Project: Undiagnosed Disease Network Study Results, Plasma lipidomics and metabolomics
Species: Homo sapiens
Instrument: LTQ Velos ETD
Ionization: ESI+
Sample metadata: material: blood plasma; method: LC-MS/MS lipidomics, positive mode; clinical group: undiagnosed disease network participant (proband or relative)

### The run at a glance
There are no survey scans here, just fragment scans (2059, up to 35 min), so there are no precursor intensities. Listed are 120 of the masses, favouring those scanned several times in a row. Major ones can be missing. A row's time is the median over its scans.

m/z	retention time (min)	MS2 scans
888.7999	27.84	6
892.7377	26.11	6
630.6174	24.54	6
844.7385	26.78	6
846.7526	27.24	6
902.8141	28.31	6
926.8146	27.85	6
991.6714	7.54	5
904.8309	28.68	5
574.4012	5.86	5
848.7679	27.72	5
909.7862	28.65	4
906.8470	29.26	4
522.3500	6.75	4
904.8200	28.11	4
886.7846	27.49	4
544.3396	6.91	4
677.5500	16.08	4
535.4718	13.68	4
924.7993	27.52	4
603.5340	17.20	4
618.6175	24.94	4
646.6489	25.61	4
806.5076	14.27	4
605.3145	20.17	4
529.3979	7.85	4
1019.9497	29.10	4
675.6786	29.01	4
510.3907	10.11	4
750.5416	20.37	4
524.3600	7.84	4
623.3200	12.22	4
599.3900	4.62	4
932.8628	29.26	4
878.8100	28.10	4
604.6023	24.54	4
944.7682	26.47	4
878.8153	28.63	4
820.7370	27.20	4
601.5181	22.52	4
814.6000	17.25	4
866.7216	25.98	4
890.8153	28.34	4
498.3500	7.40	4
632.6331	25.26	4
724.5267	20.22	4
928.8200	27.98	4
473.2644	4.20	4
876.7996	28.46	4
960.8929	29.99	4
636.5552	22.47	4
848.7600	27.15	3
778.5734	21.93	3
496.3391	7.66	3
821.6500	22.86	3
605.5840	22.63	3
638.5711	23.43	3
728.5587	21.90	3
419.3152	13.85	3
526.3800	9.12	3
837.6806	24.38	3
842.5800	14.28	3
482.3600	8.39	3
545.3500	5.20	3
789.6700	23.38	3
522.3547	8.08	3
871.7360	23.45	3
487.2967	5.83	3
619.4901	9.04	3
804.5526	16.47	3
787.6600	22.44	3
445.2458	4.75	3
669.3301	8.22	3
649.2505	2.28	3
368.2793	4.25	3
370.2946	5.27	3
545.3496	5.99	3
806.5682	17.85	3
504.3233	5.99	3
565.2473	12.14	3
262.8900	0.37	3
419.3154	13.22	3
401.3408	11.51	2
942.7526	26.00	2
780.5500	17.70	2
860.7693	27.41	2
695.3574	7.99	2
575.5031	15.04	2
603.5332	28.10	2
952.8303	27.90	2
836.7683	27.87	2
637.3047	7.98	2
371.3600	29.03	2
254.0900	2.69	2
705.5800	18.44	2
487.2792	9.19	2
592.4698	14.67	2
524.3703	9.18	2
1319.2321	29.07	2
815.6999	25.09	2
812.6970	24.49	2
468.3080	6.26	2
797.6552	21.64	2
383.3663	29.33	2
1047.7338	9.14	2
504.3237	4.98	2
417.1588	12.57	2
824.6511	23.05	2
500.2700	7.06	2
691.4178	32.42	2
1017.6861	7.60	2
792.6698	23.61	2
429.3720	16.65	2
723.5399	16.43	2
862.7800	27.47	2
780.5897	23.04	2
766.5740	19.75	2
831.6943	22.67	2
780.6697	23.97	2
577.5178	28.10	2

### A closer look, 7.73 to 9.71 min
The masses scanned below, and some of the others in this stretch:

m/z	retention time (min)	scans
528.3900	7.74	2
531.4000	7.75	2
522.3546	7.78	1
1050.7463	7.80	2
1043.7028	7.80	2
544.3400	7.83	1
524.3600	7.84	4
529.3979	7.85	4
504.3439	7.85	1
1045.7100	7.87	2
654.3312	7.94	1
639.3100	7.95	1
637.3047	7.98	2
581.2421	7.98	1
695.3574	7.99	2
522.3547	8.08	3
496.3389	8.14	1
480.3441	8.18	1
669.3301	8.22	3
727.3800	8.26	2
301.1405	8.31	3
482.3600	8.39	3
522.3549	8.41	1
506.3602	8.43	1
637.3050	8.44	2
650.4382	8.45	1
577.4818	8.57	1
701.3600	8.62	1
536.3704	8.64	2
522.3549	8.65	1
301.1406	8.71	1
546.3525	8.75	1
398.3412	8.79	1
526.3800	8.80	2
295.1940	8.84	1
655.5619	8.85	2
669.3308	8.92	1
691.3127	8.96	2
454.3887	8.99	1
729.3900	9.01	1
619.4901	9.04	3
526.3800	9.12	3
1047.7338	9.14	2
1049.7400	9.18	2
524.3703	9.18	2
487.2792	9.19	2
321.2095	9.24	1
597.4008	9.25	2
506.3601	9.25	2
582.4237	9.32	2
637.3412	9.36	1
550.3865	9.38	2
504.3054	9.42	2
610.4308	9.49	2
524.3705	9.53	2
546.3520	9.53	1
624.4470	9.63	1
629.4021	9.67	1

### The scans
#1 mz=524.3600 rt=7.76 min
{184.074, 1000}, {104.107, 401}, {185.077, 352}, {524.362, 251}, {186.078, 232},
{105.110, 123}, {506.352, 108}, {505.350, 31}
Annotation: Best ion formula, uncertain: C26H53NO7P+. The selected precursor is its M+2 isotope peak.

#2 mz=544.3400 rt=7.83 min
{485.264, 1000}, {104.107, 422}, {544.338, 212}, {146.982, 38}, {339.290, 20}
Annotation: Best ion formula, uncertain: C28H51NO7P+.

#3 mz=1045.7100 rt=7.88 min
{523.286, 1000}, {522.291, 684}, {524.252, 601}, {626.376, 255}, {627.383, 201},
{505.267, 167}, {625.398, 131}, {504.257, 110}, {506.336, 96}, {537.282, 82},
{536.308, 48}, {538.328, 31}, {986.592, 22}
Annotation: Best ion formula, uncertain: C52H105N2O14P2+. The selected precursor is its M+2 isotope peak.

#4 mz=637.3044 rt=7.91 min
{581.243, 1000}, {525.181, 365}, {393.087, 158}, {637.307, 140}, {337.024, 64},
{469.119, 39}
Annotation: Best ion formula, uncertain: C33H51O8P2+. Another ion of the same compound would help confirm this.
Annotated peaks: 337.024 C11H15O8P2+ | 393.087 C15H23O8P2+ | 525.181 C25H35O8P2+ | 581.243 C29H43O8P2+ loss of C4H8 | 637.307 precursor

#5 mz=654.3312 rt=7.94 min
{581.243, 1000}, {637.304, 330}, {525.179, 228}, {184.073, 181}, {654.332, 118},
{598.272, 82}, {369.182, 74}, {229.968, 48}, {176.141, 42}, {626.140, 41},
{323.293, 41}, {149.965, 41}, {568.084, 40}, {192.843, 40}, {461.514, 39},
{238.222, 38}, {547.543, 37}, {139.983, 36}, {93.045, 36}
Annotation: Best ion formula, uncertain: C33H54NO8P2+.
Possible structures for C33H50O8P2 [M+NH4]+ (probability): 33% CC(C)(C)c1ccc(OP2(=O)OCC3(CO2)COP(=O)(Oc2ccc(C(C)(C)C)cc2C(C)(C)C)OC3)c(C(C)(C)C)c1 | 67% something else
Annotated peaks: 184.073 C5H15NO4P+ | 323.293 C21H39O2+ | 369.182 C19H30O5P+ | 525.179 C25H35O8P2+ | 581.243 C29H43O8P2+ loss of C4H11N | 598.272 C29H46NO8P2+ loss of C4H8 | 637.304 C33H51O8P2+ loss of NH3 | 654.332 precursor

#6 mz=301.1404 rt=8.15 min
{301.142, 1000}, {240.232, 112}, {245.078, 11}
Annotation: The ion is C16H22NaO4+. Another ion of the same compound would help confirm this.

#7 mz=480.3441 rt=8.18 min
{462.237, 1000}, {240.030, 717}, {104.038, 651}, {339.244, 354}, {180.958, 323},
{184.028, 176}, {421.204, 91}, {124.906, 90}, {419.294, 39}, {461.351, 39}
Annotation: The ion is C24H51NO6P+. A better scan would help confirm this.

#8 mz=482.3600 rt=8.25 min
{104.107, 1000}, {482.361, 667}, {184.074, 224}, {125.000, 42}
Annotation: Likely the lipid LPC O-16:0 (C24H52NO6P, [M+H]+).
Annotated peaks: 104.107 C5H14NO+ | 125.000 C2H6O4P+ | 184.074 C5H15NO4P+ | 482.361 precursor

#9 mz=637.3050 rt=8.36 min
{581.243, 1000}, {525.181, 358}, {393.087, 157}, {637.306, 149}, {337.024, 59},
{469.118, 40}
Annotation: Tentatively CC(C)(C)c1ccc(OP2(=O)OCC3(CO2)COP(=O)(Oc2ccc(C(C)(C)C)cc2C(C)(C)C)OC3)c(C(C)(C)C)c1 (C33H50O8P2, [M+H]+). A better scan would help confirm this.
Possible structures for C33H50O8P2 [M+H]+ (probability): 59% CC(C)(C)c1ccc(OP2(=O)OCC3(CO2)COP(=O)(Oc2ccc(C(C)(C)C)cc2C(C)(C)C)OC3)c(C(C)(C)C)c1 | 41% something else
Annotated peaks: 337.024 C11H15O8P2+ | 393.087 C15H23O8P2+ | 525.181 C25H35O8P2+ | 581.243 C29H43O8P2+ loss of C4H8 | 637.306 precursor

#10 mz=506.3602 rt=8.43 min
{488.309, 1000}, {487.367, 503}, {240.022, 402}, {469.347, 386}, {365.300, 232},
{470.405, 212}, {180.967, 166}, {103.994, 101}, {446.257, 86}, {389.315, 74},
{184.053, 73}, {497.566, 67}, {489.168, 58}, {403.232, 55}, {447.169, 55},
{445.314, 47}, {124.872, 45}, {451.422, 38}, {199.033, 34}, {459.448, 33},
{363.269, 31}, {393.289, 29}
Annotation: The ion is C26H53NO6P+. A better scan would help confirm this. Much of the strong signal is not assigned to this ion.

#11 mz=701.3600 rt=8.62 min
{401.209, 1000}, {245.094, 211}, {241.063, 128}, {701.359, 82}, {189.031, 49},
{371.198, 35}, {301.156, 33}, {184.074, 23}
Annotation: Best ion formula, uncertain: C35H59O10P2+.
Annotated peaks: 189.031 C7H10O4P+ | 241.063 C11H14O4P+ | 245.094 C11H18O4P+ | 401.209 C20H34O6P+ | 701.359 precursor

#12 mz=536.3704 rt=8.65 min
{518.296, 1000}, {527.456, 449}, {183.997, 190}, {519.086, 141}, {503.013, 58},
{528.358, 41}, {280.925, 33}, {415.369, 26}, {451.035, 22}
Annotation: The ion is C27H55NO7P+. A better scan would help confirm this. Much of the strong signal is not assigned to this ion.

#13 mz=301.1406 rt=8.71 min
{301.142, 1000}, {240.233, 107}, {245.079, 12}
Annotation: The ion is C16H22NaO4+. Another ion of the same compound would help confirm this.

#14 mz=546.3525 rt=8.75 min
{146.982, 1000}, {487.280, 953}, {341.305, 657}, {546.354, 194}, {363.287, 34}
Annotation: Likely the lipid LPC 18:0 (C26H54NO7P, [M+Na]+).
Annotated peaks: 146.982 C2H5NaO4P+ | 341.305 C21H41O3+ | 487.280 C23H45NaO7P+ loss of C3H9N | 546.354 precursor

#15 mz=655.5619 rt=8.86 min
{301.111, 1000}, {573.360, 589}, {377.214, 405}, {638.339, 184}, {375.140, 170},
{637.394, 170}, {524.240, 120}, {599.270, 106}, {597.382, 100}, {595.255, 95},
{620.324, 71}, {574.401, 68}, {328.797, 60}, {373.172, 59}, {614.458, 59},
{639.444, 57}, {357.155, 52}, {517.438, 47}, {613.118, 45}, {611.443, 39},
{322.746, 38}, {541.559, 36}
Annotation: Best ion formula, uncertain: C38H75N2O6+. A better scan would help confirm this.

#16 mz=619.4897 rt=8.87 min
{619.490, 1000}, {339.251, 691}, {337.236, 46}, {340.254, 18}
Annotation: Best ion formula, uncertain: C36H68NaO6+.
Annotated peaks: 337.236 C18H34NaO4+ | 339.251 C18H36NaO4+ | 619.490 precursor

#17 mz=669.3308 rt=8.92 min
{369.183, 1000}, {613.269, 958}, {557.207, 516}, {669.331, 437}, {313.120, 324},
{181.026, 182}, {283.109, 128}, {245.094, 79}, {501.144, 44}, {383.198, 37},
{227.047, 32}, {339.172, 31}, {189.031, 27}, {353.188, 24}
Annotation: Candidate ion formulas, none certain: C34H55O9P2+ 0.19. Neutral losses: C4H8 to 613.269.

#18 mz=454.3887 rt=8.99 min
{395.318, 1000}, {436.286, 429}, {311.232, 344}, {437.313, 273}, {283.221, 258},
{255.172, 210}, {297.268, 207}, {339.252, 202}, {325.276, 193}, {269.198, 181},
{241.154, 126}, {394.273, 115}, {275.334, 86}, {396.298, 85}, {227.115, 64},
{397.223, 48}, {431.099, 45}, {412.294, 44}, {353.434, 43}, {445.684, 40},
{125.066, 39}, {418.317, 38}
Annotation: Best ion formula, uncertain: C27H52NO4+.

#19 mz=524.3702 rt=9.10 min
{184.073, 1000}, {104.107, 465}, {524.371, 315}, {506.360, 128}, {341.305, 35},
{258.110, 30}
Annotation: Level 3: LPC 18:0 | C26H54NO7P | [M+H]+.
Annotated peaks: 104.107 C5H14NO+ | 184.073 C5H15NO4P+ | 506.360 C26H53NO6P+ loss of H2O | 524.371 precursor

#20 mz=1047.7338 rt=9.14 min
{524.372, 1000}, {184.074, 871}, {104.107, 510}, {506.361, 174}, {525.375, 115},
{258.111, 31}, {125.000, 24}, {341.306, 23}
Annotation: Appears at about the same time as scan 19, and together they fit one molecule, C26H54NO7P, as [M+H]+ there and [2M+H]+ here. So this ion is probably C52H109N2O14P2+.
Annotated peaks: 104.107 C5H14NO+ | 184.074 C5H15NO4P+ | 506.361 C26H53NO6P+

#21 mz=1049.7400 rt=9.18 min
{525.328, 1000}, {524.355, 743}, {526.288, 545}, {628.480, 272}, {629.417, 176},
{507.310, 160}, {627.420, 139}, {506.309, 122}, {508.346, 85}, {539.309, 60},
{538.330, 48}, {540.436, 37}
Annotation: Best ion formula, uncertain: C52H109N2O14P2+. The selected precursor is its M+2 isotope peak.

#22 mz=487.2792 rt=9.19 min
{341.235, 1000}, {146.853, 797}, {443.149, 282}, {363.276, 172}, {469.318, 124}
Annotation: Best ion formula, uncertain: C23H45NaO7P+. A better scan would help confirm this.

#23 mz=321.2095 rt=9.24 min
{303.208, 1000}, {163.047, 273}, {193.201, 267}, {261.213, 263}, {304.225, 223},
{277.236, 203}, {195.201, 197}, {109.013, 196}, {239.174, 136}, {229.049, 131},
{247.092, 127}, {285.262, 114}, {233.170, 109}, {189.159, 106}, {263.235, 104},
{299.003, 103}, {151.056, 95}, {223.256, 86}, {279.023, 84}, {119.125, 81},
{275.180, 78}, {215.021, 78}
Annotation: Unknown.

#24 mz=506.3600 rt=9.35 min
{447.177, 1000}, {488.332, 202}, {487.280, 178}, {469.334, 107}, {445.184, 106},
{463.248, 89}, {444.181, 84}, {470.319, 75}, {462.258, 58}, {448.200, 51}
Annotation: Best ion formula, uncertain: C26H53NO6P+. Much of the strong signal is not assigned to this ion.

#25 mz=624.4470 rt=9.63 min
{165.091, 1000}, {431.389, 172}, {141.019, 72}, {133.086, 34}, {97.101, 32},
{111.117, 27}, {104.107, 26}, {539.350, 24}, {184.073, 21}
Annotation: Likely formula C35H58O8 ([M+NH4]+, ion C35H62NO8+).
Possible structures for C35H58O8 [M+NH4]+ (probability): 21% Cc1c(C)c2c(c(C)c1OC1OC(C(=O)O)C(O)C(O)C1O)CCC(C)(CCCC(C)CCCC(C)CCCC(C)C)O2 (in silico) | 79% something else
Annotated peaks: 141.019 C6H5O4+ | 165.091 C10H13O2+ | 431.389 C29H51O2+

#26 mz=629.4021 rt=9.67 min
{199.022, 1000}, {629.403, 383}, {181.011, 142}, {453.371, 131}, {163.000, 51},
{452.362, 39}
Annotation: Elutes with scan 25, and the two masses fit one molecule, C35H58O8, as [M+NH4]+ there and [M+Na]+ here. That would make the ion C35H58NaO8+.
Possible structures for C35H58O8 [M+Na]+ (probability): 14% Cc1c(C)c2c(c(C)c1OC1OC(C(=O)O)C(O)C(O)C1O)CCC(C)(CCCC(C)CCCC(C)CCCC(C)C)O2 (in silico) | 86% something else
Annotated peaks: 163.000 C6H4NaO4+ | 181.011 C6H6NaO5+ | 199.022 C6H8NaO6+ | 453.371 C29H50NaO2+ | 629.403 precursor

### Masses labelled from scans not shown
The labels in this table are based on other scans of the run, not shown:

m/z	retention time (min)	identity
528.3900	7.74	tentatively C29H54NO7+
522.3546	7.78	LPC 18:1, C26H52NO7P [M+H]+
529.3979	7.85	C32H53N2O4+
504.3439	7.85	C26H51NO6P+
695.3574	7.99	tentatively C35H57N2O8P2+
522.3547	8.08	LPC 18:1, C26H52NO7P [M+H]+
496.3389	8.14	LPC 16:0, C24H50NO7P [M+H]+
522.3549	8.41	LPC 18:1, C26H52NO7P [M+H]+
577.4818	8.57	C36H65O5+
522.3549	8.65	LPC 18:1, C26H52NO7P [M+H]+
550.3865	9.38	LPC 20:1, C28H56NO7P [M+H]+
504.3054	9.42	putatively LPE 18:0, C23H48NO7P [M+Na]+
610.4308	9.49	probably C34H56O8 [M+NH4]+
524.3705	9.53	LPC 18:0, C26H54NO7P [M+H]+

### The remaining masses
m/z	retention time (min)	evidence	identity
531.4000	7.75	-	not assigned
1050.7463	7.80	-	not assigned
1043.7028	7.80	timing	probably [2M+H]+ of the molecule that gives 522.3546 (LPC 18:1)
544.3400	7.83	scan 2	tentatively C28H51NO7P+
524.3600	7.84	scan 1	perhaps an isotope peak of C26H53NO7P+
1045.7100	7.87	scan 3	perhaps an isotope peak of C52H105N2O14P2+
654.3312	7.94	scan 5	tentatively C33H54NO8P2+
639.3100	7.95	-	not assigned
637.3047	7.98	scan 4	tentatively C33H51O8P2+
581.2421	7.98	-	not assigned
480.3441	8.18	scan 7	probably C24H51NO6P+
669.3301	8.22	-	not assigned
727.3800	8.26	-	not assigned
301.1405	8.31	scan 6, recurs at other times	probably C16H22NaO4+ (perhaps background, or a peak's tail)
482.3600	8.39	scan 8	likely LPC O-16:0, C24H52NO6P [M+H]+
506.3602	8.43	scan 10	probably C26H53NO6P+ (the spectrum may be mixed)
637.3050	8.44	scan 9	tentatively CC(C)(C)c1ccc(OP2(=O)OCC3(CO2)COP(=O)(Oc2ccc(C(C)(C)C)cc2C(C)(C)C)OC3)c(C(C)(C)C)c1, C33H50O8P2 [M+H]+, usually a lab contaminant
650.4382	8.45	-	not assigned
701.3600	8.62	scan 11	tentatively C35H59O10P2+
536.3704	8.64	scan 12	probably C27H55NO7P+ (the spectrum may be mixed)
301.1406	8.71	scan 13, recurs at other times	probably C16H22NaO4+ (perhaps background, or a peak's tail)
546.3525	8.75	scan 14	likely LPC 18:0, C26H54NO7P [M+Na]+
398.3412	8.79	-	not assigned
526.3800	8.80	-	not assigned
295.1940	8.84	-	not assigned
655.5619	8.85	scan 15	tentatively C38H75N2O6+
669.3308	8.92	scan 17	not assigned
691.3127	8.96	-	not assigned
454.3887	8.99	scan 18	tentatively C27H52NO4+
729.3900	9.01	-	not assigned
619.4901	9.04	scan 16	tentatively C36H68NaO6+
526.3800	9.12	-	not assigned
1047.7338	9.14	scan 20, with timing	probably [2M+H]+ of the molecule that gives 524.3703 (LPC 18:0)
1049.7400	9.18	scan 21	perhaps an isotope peak of C52H109N2O14P2+
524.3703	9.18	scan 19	LPC 18:0, C26H54NO7P [M+H]+
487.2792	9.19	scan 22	tentatively C23H45NaO7P+
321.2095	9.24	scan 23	not assigned
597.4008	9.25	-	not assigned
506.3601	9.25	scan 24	tentatively C26H53NO6P+ (the spectrum may be mixed)
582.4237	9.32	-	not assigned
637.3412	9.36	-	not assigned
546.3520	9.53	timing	probably [M+Na]+ of the molecule that gives 524.3705 (LPC 18:0)
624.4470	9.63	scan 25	probably C35H58O8 [M+NH4]+
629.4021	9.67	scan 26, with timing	probably [M+Na]+ of the molecule that gives 624.4470 (C35H58O8)

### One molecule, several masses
- At 7.78 min, 2 masses probably come from one molecule, LPC 18:1 (C26H52NO7P): 522.3546 [M+H]+ and 1043.7028 [2M+H]+.
- At 9.18 min, 2 masses probably come from one molecule, LPC 18:0 (C26H54NO7P): 524.3703 [M+H]+ and 1047.7338 [2M+H]+.
- At 9.53 min, 2 masses probably come from one molecule, LPC 18:0 (C26H54NO7P): 524.3705 [M+H]+ and 546.3520 [M+Na]+.
- At 9.63 min, 2 masses probably come from one molecule, C35H58O8: 624.4470 [M+NH4]+ and 629.4021 [M+Na]+.